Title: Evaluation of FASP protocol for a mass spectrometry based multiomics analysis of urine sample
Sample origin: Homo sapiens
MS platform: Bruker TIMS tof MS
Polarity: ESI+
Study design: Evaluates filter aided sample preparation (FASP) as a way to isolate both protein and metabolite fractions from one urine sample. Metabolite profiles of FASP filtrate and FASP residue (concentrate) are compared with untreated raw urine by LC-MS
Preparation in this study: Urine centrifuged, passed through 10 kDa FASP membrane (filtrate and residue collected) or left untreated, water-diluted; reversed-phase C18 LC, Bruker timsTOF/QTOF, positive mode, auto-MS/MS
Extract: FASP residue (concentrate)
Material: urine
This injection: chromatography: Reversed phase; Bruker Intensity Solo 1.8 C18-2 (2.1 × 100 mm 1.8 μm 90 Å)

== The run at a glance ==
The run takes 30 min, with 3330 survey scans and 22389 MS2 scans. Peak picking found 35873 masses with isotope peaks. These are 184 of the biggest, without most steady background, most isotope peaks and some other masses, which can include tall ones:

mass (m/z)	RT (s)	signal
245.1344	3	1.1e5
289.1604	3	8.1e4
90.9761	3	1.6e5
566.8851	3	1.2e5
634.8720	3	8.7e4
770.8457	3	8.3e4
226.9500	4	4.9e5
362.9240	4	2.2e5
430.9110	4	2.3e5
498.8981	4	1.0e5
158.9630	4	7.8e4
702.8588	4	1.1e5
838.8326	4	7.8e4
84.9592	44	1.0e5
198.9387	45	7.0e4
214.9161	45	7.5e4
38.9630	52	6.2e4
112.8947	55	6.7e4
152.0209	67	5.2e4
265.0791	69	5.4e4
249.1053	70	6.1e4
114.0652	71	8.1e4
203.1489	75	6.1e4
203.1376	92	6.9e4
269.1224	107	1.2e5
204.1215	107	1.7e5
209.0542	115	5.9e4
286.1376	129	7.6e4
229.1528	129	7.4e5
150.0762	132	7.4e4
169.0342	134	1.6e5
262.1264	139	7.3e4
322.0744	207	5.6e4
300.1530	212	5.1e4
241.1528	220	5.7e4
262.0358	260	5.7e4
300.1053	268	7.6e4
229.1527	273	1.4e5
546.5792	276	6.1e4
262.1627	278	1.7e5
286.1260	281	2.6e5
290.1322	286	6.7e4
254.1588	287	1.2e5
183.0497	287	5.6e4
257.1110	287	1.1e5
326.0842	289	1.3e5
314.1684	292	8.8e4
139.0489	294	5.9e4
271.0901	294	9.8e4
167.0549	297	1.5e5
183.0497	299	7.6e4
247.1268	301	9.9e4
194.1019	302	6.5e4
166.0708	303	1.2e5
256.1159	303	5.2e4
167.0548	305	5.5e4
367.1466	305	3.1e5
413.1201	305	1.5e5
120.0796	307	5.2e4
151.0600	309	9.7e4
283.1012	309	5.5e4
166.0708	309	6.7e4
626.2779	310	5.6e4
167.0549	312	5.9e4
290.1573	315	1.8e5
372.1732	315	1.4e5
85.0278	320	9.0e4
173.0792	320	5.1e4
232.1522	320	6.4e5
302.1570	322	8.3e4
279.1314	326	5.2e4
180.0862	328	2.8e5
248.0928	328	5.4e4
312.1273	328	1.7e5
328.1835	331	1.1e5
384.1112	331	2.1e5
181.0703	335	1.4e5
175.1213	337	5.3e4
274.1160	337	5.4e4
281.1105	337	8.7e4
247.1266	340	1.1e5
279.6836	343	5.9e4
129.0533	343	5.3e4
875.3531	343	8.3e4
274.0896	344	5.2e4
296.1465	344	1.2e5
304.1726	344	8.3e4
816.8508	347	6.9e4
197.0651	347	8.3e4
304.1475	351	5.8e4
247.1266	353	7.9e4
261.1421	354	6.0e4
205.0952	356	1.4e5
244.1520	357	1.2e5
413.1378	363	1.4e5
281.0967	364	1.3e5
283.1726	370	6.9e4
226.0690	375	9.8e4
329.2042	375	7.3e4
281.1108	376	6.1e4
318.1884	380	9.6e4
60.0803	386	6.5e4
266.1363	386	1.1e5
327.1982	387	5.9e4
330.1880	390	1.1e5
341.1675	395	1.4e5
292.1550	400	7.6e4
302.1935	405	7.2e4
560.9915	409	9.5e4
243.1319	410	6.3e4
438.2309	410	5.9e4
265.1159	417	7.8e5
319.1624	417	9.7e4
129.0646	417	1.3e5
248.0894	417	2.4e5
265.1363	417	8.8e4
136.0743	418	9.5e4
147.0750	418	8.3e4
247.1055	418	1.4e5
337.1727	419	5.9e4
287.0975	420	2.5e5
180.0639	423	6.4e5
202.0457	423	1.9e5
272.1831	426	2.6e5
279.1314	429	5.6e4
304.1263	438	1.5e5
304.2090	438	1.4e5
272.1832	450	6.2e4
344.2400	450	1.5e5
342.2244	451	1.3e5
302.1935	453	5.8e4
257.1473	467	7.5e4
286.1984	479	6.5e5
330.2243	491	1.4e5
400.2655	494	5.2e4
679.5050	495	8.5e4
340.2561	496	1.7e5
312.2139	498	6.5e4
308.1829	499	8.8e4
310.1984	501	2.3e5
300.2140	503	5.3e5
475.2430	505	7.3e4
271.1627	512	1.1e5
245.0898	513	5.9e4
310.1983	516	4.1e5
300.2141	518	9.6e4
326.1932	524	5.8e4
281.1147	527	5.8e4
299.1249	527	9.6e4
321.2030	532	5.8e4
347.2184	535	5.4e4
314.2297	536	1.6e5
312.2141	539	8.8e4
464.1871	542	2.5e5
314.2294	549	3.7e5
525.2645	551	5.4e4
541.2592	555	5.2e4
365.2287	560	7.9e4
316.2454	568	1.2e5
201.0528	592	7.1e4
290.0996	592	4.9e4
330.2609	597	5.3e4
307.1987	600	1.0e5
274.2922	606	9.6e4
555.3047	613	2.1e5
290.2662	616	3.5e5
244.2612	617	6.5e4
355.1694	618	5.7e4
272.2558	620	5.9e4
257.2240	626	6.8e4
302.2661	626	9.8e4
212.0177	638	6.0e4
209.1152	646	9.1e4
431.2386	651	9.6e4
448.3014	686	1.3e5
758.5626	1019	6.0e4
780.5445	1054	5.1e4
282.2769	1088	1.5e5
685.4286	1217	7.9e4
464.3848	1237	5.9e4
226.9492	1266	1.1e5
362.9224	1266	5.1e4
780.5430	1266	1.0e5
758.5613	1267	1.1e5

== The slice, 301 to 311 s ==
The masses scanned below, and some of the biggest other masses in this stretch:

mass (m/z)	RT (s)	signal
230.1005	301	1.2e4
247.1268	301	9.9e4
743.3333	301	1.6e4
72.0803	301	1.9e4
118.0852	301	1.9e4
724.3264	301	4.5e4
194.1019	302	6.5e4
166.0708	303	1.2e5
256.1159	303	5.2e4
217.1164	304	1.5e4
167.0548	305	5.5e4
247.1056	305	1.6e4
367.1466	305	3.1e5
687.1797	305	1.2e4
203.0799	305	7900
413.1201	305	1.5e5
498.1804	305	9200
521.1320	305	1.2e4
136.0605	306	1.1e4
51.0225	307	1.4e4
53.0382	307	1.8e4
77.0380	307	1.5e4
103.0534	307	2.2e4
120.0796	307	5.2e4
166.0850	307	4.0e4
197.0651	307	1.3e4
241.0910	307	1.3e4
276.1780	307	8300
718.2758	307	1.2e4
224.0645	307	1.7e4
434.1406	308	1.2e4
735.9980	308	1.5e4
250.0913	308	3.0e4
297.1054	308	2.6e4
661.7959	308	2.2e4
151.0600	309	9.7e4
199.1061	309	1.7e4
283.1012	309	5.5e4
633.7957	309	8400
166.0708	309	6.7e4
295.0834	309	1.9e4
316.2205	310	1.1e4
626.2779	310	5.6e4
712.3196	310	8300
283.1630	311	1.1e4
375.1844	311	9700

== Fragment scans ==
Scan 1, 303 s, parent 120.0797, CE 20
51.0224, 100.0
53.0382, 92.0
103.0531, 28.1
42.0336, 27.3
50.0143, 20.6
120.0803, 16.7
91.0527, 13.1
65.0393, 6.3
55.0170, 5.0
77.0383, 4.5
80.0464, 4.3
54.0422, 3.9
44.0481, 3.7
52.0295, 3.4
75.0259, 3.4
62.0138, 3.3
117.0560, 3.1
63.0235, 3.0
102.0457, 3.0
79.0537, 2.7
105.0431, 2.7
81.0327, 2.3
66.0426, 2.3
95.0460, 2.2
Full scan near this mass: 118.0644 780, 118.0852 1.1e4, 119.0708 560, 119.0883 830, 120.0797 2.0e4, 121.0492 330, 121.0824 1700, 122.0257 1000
Ion formula C8H10N+; adduct and structure open. Confidence 1.00.
Annotated peaks:
- 120.0803 C8H10N+ (precursor)
- 103.0531 C8H7+ loss of NH3
- 91.0527 C7H7+ loss of CH3N
- 77.0383 C6H5+ loss of C2H5N
- 53.0382 C4H5+ loss of C4H5N
- 51.0224 C4H3+ loss of C4H7N
- 50.0143 C4H2+•
- 42.0336 C2H4N+ loss of C6H6

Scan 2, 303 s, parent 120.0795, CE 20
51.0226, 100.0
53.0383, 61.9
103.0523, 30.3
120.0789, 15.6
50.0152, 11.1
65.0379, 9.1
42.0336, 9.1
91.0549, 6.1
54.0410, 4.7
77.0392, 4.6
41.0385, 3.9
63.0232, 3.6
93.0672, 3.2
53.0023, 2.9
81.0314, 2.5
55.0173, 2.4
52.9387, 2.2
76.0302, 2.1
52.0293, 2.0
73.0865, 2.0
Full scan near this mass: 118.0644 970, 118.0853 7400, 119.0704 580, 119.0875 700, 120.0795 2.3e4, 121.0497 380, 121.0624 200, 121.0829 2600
Ion formula C8H10N+; adduct and structure open. Confidence 1.00.
Annotated peaks:
- 120.0789 C8H10N+ (precursor)
- 65.0379 C5H5+ loss of C3H5N
- 53.0383 C4H5+ loss of C4H5N
- 51.0226 C4H3+ loss of C4H7N
- 50.0152 C4H2+•
- 42.0336 C2H4N+ loss of C6H6

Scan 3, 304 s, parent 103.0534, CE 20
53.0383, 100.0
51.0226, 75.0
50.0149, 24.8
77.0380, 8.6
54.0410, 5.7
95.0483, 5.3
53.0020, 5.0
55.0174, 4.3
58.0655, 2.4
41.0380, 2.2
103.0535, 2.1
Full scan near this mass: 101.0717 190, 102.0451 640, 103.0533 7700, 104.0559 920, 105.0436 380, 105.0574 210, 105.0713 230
Comes out with scan 1, whose fragments include this mass, so it may be a piece broken off in the ion source. Going by this scan only: Best ion formula, uncertain: C8H7+. Confidence 0.68.
Annotated peaks:
- 103.0535 C8H7+ (precursor)
- 77.0380 C6H5+ loss of C2H2
- 53.0383 C4H5+ loss of C4H2
- 51.0226 C4H3+ loss of C4H4
- 50.0149 C4H2+•

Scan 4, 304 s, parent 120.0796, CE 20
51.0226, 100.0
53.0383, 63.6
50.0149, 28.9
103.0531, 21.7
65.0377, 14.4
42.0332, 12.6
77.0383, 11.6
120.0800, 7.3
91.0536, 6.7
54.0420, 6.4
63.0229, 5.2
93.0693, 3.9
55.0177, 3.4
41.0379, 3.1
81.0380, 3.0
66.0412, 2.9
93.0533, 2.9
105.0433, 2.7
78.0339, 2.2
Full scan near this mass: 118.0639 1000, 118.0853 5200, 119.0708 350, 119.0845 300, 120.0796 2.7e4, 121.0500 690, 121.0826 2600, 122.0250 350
Ion formula C8H10N+; adduct and structure open. Confidence 1.00.
Annotated peaks:
- 120.0800 C8H10N+ (precursor)
- 103.0531 C8H7+ loss of NH3
- 91.0536 C7H7+ loss of CH3N
- 77.0383 C6H5+ loss of C2H5N
- 65.0377 C5H5+ loss of C3H5N
- 63.0229 C5H3+ loss of C3H7N
- 53.0383 C4H5+ loss of C4H5N
- 51.0226 C4H3+ loss of C4H7N
- 50.0149 C4H2+•
- 42.0332 C2H4N+ loss of C6H6

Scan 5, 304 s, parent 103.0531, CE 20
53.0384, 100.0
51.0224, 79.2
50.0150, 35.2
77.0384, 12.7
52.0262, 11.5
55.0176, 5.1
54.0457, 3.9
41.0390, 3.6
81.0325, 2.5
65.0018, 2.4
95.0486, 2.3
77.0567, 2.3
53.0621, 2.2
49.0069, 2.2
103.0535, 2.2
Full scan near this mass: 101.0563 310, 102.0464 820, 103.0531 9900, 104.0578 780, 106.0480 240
Comes out with scan 1, whose fragments include this mass, so it may be a piece broken off in the ion source. Going by this scan only: Best ion formula, uncertain: C8H7+. Confidence 0.68.
Annotated peaks:
- 103.0535 C8H7+ (precursor)
- 77.0384 C6H5+ loss of C2H2
- 53.0384 C4H5+ loss of C4H2
- 51.0224 C4H3+ loss of C4H4
- 50.0150 C4H2+•

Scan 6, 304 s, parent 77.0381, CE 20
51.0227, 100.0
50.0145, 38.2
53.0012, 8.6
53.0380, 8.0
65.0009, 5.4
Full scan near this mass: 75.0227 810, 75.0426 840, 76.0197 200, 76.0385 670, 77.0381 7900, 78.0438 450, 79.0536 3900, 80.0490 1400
Elutes with scan 4, whose fragments include this mass, so it may be a piece broken off in the ion source. From this scan alone: Tentatively Phenol, Oc1ccccc1 (C6H6O, [M+H-H2O]+). Confidence 0.67.
Annotated peaks:
- 51.0227 C4H3+ loss of C2H2
- 50.0145 C4H2+•
Ranked candidates for C6H6O [M+H-H2O]+:
- 0.67 Phenol, Oc1ccccc1
- 0.33 other

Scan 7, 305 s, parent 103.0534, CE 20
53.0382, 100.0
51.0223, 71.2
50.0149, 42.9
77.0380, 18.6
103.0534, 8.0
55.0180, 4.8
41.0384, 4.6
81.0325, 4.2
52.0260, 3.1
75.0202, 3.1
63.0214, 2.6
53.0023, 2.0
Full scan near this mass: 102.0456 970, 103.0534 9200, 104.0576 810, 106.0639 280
Elutes with scan 1, which has this ion among its fragments, so it may be a piece formed before the scan. Going by this scan only: Best ion formula, uncertain: C8H7+. Confidence 0.68.
Annotated peaks:
- 103.0534 C8H7+ (precursor)
- 77.0380 C6H5+ loss of C2H2
- 53.0382 C4H5+ loss of C4H2
- 51.0223 C4H3+ loss of C4H4
- 50.0149 C4H2+•

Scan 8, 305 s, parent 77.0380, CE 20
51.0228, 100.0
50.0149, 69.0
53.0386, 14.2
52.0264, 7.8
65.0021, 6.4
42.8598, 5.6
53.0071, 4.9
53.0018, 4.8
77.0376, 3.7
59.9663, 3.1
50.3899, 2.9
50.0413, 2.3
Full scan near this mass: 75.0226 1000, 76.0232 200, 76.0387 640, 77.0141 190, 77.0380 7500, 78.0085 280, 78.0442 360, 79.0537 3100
Comes out with scan 4, whose fragments include this mass, so it may be a piece formed before the scan. Without that clue: Best ion formula, uncertain: C6H5+. Confidence 0.67.
Annotated peaks:
- 77.0376 C6H5+ (precursor)
- 51.0228 C4H3+ loss of C2H2
- 50.0149 C4H2+•

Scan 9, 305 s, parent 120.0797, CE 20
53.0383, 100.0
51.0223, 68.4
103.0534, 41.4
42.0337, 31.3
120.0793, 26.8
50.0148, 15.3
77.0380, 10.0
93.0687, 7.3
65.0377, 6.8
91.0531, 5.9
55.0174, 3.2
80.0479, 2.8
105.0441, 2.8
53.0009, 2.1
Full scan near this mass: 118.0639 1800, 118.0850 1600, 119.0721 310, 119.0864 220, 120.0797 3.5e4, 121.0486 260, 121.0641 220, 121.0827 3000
Ion formula C8H10N+; adduct and structure open. Confidence 1.00.
Annotated peaks:
- 120.0793 C8H10N+ (precursor)
- 103.0534 C8H7+ loss of NH3
- 93.0687 C7H9+ loss of HCN
- 91.0531 C7H7+ loss of CH3N
- 77.0380 C6H5+ loss of C2H5N
- 65.0377 C5H5+ loss of C3H5N
- 53.0383 C4H5+ loss of C4H5N
- 51.0223 C4H3+ loss of C4H7N
- 50.0148 C4H2+•
- 42.0337 C2H4N+ loss of C6H6

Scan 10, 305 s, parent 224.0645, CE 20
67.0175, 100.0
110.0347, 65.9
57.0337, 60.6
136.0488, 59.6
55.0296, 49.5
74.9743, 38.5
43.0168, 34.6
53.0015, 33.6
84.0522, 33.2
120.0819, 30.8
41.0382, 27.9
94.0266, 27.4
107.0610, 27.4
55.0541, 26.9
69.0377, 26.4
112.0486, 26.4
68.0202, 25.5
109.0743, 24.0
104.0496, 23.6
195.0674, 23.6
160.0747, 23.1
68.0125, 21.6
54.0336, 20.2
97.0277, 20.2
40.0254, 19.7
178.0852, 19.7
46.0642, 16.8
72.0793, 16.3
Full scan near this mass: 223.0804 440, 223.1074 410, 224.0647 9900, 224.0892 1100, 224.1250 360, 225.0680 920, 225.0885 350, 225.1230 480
Best ion formula, uncertain: C9H10N3O4+. Confidence 0.59.
Annotated peaks:
- 136.0488 C6H6N3O+ loss of C3H4O3
- 110.0347 C4H4N3O+
- 109.0743 C6H9N2+
- 104.0496 C7H6N+
- 97.0277 C5H5O2+
- 68.0125 C3H2NO+
- 67.0175 C4H3O+
- 57.0337 C3H5O+
- 55.0541 C4H7+
- 55.0296 C2H3N2+
- 54.0336 C3H4N+
- 53.0015 C3HO+
- 43.0168 C2H3O+
- 41.0382 C3H5+

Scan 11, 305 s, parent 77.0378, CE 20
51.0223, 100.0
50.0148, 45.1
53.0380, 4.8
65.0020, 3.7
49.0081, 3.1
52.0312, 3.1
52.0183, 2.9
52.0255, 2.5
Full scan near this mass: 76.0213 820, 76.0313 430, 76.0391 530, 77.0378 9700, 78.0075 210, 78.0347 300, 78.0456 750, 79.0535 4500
Comes out with scan 4, whose fragments include this mass, so it may be a piece broken off in the ion source. Going by this scan only: Ion formula C6H5+; adduct and structure open. This scan alone may not settle the call. Confidence 0.92.
Annotated peaks:
- 51.0223 C4H3+ loss of C2H2
- 50.0148 C4H2+•

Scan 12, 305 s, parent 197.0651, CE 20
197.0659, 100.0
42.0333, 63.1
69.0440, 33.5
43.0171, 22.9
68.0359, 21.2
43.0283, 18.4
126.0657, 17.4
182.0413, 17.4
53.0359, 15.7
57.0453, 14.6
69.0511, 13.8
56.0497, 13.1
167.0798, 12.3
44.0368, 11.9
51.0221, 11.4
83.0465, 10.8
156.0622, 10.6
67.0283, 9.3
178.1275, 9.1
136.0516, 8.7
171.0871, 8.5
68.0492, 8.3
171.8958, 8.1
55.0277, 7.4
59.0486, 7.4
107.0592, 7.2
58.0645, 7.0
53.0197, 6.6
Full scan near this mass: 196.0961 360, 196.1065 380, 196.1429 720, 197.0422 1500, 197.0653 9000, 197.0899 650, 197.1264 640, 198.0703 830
Likely formula C7H8N4O3 ([M+H]+, ion C7H9N4O3+). Confidence 0.83.
Annotated peaks:
- 197.0659 C7H9N4O3+ (precursor)
- 182.0413 C6H6N4O3+•
- 156.0622 C5H8N4O2+•
- 126.0657 C5H8N3O+ loss of C2HNO2
- 107.0592 C6H7N2+ loss of CH2N2O3
- 69.0440 C3H5N2+
- 68.0492 C4H6N+
- 67.0283 C3H3N2+
- 59.0486 C3H7O+
- 57.0453 C2H5N2+
- 56.0497 C3H6N+
- 51.0221 C4H3+
- 43.0171 C2H3O+
- 42.0333 C2H4N+
Ranked candidates for C7H8N4O3 [M+H]+:
- 0.17 6,8-dihydroxy-3,7-dimethylpurin-2-one, Cn1c(=O)[nH]c(=O)c2c1[nH]c(=O)n2C
- 0.05 COc1nc2[nH]c(O)nc2c(=O)n1C (in silico)
- 0.03 Cn1c(=O)[nH]c(=O)c2[nH]c(=O)n(C)c21
- 0.75 other

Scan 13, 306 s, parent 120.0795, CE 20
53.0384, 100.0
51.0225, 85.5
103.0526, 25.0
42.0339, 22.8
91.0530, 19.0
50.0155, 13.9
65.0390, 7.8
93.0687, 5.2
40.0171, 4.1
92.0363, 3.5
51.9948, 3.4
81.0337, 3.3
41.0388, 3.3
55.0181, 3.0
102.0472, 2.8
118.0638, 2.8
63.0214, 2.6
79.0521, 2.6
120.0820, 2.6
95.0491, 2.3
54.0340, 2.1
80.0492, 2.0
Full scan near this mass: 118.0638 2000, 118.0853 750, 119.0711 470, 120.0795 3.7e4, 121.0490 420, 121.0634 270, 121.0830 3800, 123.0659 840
Ion formula C8H10N+; adduct and structure open. Confidence 1.00.
Annotated peaks:
- 103.0526 C8H7+ loss of NH3
- 93.0687 C7H9+ loss of HCN
- 91.0530 C7H7+ loss of CH3N
- 65.0390 C5H5+ loss of C3H5N
- 53.0384 C4H5+ loss of C4H5N
- 51.0225 C4H3+ loss of C4H7N
- 50.0155 C4H2+•
- 42.0339 C2H4N+ loss of C6H6
- 40.0171 C2H2N+ loss of C6H8

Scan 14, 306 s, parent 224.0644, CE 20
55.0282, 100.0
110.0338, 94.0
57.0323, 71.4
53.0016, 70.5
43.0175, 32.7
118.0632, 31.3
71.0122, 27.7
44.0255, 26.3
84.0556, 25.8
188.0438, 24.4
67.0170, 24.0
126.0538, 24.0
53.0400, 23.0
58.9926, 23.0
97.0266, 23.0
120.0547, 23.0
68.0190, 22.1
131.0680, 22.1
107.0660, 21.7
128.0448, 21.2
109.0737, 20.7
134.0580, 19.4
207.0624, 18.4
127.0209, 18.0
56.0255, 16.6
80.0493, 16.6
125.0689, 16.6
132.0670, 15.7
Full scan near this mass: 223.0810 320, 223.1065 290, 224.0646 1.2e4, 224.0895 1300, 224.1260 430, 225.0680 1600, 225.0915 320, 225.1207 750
Best ion formula, uncertain: C9H10N3O4+. Confidence 0.59.
Annotated peaks:
- 207.0624 C9H9N3O3+•
- 188.0438 C9H6N3O2+ loss of 2 H2O
- 132.0670 C8H8N2+•
- 128.0448 C4H6N3O2+ loss of C5H4O2
- 126.0538 C6H8NO2+ loss of C3H2N2O2
- 120.0547 C6H6N3+
- 110.0338 C4H4N3O+
- 97.0266 C3H3N3O+•
- 84.0556 C3H6N3+
- 80.0493 C5H6N+
- 71.0122 C3H3O2+
- 67.0170 C4H3O+
- 57.0323 C3H5O+
- 55.0282 C2H3N2+
- 53.0016 C3HO+
- 43.0175 C2H3O+

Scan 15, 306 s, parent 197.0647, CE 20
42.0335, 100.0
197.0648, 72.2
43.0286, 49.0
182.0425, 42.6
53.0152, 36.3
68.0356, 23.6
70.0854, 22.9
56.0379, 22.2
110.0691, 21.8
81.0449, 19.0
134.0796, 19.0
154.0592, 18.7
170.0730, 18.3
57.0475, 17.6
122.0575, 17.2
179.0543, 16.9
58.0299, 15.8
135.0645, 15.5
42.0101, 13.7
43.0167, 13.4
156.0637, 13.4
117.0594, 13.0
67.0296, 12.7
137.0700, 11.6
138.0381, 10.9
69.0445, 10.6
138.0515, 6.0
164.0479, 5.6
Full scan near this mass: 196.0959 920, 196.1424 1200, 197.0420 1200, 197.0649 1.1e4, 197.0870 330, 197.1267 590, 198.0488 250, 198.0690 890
Best ion formula, uncertain: C7H9N4O3+. Confidence 0.90.
Annotated peaks:
- 197.0648 C7H9N4O3+ (precursor)
- 182.0425 C6H6N4O3+•
- 179.0543 C7H7N4O2+ loss of H2O
- 156.0637 C5H8N4O2+•
- 154.0592 C6H8N3O2+ loss of HNCO
- 122.0575 C5H6N4+•
- 81.0449 C4H5N2+
- 69.0445 C3H5N2+
- 43.0167 C2H3O+
- 42.0335 C2H4N+
Ranked candidates for C7H8N4O3 [M+H]+:
- 0.07 6,8-dihydroxy-3,7-dimethylpurin-2-one, Cn1c(=O)[nH]c(=O)c2c1[nH]c(=O)n2C
- 0.05 Cn1c(=O)n(C)c2c(=O)[nH]c(=O)[nH]c21
- 0.88 other

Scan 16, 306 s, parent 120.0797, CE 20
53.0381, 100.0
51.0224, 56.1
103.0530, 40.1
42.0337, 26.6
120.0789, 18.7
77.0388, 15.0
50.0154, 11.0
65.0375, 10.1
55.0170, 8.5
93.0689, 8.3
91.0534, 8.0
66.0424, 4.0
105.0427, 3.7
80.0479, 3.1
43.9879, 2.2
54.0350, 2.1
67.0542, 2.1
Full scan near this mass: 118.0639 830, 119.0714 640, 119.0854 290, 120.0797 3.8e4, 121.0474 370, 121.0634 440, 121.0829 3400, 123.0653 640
Ion formula C8H10N+; adduct and structure open. Confidence 1.00.
Annotated peaks:
- 120.0789 C8H10N+ (precursor)
- 103.0530 C8H7+ loss of NH3
- 93.0689 C7H9+ loss of HCN
- 91.0534 C7H7+ loss of CH3N
- 77.0388 C6H5+ loss of C2H5N
- 65.0375 C5H5+ loss of C3H5N
- 53.0381 C4H5+ loss of C4H5N
- 51.0224 C4H3+ loss of C4H7N
- 50.0154 C4H2+•
- 42.0337 C2H4N+ loss of C6H6

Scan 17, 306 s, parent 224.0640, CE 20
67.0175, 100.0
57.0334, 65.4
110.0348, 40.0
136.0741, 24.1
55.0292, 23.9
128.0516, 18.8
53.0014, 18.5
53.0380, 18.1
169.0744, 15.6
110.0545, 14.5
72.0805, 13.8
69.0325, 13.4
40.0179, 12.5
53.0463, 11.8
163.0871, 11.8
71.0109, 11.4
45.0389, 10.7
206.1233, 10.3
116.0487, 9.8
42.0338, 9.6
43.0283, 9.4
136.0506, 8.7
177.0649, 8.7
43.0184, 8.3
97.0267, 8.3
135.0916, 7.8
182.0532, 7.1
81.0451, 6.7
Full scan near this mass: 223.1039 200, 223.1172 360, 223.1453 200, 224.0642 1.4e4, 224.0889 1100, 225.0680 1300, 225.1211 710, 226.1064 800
Best ion formula, uncertain: C9H10N3O4+. Another ion of the same compound would help confirm this. Confidence 0.66.
Annotated peaks:
- 136.0741 C8H10NO+ loss of CN2O3
- 116.0487 C8H6N+
- 110.0348 C4H4N3O+
- 81.0451 C4H5N2+
- 69.0325 C4H5O+
- 67.0175 C4H3O+
- 57.0334 C3H5O+
- 55.0292 C2H3N2+
- 53.0380 C4H5+
- 53.0014 C3HO+
- 43.0184 C2H3O+
- 42.0338 C2H4N+
- 40.0179 C2H2N+

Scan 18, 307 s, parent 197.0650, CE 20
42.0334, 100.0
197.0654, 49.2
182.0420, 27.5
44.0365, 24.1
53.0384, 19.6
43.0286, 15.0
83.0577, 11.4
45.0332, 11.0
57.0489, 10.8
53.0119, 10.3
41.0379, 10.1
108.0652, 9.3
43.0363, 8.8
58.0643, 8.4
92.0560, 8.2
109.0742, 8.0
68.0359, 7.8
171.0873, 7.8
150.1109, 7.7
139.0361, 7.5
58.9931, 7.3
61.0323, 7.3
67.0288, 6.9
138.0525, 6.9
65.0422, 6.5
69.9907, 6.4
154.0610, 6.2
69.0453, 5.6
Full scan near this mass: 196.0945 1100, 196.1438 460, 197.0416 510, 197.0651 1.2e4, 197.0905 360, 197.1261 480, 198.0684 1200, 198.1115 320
Ion formula C7H9N4O3+; adduct and structure open. Confidence 0.99.
Annotated peaks:
- 197.0654 C7H9N4O3+ (precursor)
- 182.0420 C6H6N4O3+•
- 154.0610 C6H8N3O2+ loss of HNCO
- 67.0288 C3H3N2+
- 53.0384 C4H5+
- 45.0332 C2H5O+
- 42.0334 C2H4N+
- 41.0379 C3H5+
Ranked candidates for C7H8N4O3 [M+H]+:
- 0.31 6,8-dihydroxy-3,7-dimethylpurin-2-one, Cn1c(=O)[nH]c(=O)c2c1[nH]c(=O)n2C
- 0.05 Cn1c(=O)n(C)c2c(=O)[nH]c(=O)[nH]c21
- 0.04 1,7-dimethyluric acid, Cn1c(=O)[nH]c2[nH]c(=O)n(C)c2c1=O
- 0.60 other

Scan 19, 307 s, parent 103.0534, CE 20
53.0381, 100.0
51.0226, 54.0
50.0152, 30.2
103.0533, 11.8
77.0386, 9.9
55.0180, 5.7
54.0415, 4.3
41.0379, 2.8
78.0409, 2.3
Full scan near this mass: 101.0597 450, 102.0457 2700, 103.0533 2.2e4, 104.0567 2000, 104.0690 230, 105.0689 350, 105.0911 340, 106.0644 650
Appears at about the same time as scan 1, whose fragments include this mass, so it may be a piece formed before the scan. Without that clue: Best ion formula, uncertain: C8H7+. Confidence 0.68.
Annotated peaks:
- 103.0533 C8H7+ (precursor)
- 77.0386 C6H5+ loss of C2H2
- 53.0381 C4H5+ loss of C4H2
- 51.0226 C4H3+ loss of C4H4
- 50.0152 C4H2+•

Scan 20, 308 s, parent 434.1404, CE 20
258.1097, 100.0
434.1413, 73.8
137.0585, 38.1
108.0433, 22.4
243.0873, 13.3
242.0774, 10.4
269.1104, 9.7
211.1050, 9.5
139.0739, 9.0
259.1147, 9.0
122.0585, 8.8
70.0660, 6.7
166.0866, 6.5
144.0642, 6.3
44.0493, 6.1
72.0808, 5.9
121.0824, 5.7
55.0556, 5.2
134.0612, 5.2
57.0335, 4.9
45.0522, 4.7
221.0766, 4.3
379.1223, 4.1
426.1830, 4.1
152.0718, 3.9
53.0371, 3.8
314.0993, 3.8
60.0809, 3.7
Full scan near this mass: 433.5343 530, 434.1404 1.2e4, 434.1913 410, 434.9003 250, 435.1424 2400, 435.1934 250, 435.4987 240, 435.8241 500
Best ion formula, uncertain: C21H24NO9+. Confidence 0.59.
Annotated peaks:
- 434.1413 C21H24NO9+ (precursor)
- 258.1097 C15H16NO3+
- 243.0873 C14H13NO3+•
- 242.0774 C11H14O6+•
- 144.0642 C6H10NO3+
- 139.0739 C8H11O2+
- 137.0585 C8H9O2+
- 122.0585 C7H8NO+
- 108.0433 C6H6NO+
- 72.0808 C4H10N+
- 57.0335 C3H5O+
- 44.0493 C2H6N+

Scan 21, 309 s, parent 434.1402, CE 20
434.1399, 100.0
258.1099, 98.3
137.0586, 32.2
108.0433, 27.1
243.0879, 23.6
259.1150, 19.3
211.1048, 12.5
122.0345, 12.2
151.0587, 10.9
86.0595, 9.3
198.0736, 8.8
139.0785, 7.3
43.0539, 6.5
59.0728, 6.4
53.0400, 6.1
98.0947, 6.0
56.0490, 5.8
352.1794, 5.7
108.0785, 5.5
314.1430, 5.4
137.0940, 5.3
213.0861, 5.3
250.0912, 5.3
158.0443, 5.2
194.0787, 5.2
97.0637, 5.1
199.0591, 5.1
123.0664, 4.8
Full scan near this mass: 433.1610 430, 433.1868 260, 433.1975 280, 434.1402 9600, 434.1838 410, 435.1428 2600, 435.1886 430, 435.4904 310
Best ion formula, uncertain: C21H24NO9+. Confidence 0.57.
Annotated peaks:
- 434.1399 C21H24NO9+ (precursor)
- 258.1099 C15H16NO3+
- 250.0912 C9H16NO7+
- 243.0879 C14H13NO3+•
- 199.0591 C9H11O5+
- 158.0443 C6H8NO4+
- 151.0587 C5H11O5+
- 137.0586 C8H9O2+
- 122.0345 C7H6O2+•
- 108.0433 C6H6NO+
- 97.0637 C6H9O+
- 86.0595 C4H8NO+
- 56.0490 C3H6N+
- 43.0539 C3H7+

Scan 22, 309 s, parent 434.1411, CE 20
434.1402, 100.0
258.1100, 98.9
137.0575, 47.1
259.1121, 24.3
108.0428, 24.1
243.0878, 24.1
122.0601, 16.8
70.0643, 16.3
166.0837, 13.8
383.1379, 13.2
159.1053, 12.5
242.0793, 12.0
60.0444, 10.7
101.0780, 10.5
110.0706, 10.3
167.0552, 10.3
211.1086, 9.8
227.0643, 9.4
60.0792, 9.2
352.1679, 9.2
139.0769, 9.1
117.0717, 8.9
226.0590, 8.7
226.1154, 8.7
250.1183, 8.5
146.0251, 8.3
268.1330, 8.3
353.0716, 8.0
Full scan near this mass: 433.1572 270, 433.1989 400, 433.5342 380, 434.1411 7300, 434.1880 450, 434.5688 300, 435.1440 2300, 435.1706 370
Precursor loses C6H8O6 to 258.1100. By mass alone: 167.0552 C6H7N4O2+, 110.0706 C5H8N3+, 70.0643 C4H8N+, 60.0444 C2H6NO+.

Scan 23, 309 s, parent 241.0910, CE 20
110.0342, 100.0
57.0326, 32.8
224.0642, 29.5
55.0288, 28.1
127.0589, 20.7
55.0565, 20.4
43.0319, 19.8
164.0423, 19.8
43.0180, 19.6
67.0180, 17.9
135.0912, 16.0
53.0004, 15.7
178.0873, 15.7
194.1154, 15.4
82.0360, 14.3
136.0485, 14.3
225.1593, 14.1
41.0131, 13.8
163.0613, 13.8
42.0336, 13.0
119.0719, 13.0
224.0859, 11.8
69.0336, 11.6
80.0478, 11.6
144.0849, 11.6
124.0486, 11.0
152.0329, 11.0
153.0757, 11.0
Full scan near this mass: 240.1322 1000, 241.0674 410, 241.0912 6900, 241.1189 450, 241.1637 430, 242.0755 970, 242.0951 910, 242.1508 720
Ion formula C9H13N4O4+; adduct and structure open. Confidence 0.97.
Annotated peaks:
- 224.0642 C9H10N3O4+ loss of NH3
- 153.0757 C6H9N4O+ loss of C3H4O3
- 152.0329 C7H6NO3+ loss of C2H7N3O
- 135.0912 C8H11N2+
- 119.0719 C8H9N+•
- 110.0342 C4H4N3O+
- 69.0336 C4H5O+
- 67.0180 C4H3O+
- 57.0326 C3H5O+
- 55.0288 C2H3N2+
- 43.0180 C2H3O+
- 42.0336 C2H4N+

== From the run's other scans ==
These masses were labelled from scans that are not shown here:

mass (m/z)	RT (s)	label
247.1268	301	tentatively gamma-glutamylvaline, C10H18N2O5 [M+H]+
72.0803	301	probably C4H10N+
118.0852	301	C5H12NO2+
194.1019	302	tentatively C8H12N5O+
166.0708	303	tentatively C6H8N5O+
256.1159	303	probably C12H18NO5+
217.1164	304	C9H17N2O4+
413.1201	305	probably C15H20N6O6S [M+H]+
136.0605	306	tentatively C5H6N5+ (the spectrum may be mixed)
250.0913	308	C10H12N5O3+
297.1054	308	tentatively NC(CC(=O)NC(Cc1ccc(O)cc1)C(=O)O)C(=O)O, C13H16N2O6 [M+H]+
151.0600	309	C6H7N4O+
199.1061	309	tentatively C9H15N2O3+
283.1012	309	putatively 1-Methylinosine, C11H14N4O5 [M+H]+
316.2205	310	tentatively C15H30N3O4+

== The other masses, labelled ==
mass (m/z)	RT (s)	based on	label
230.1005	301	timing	probably [M+H-NH3]+ of the molecule that gives 247.1268 (tentatively gamma-glutamylvaline)
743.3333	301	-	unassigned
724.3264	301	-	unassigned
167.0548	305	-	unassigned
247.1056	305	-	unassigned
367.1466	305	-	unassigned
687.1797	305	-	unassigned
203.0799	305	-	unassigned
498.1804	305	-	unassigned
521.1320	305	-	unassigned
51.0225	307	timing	probably an in-source fragment of the molecule that gives 77.0380 (tentatively Phenol)
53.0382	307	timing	probably an in-source fragment of the molecule that gives 120.0796 (C8H10N+)
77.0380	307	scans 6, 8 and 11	tentatively Phenol, C6H6O [M+H-H2O]+
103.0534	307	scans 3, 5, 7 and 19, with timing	C8H7+, probably an in-source fragment of the molecule that gives 120.0796 (C8H10N+)
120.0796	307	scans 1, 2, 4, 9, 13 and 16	C8H10N+
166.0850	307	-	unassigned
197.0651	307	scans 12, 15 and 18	probably C7H8N4O3 [M+H]+
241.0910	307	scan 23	C9H13N4O4+
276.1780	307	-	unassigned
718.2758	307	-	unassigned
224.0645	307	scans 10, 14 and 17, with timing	C9H10N3O4+, probably an in-source fragment of the molecule that gives 241.0910 (C9H13N4O4+)
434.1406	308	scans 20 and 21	tentatively C21H24NO9+
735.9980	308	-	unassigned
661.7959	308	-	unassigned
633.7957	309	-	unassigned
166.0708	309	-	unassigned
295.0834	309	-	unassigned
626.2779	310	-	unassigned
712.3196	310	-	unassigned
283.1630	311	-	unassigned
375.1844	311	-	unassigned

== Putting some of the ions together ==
- At 301 s, 2 masses probably come from one molecule, tentatively gamma-glutamylvaline (C10H18N2O5): 247.1268 [M+H]+ and 230.1005 [M+H-NH3]+.
- At 307 s, 2 masses probably come from one molecule, tentatively Phenol (C6H6O): 77.0380 [M+H-H2O]+ and 51.0225 fragment.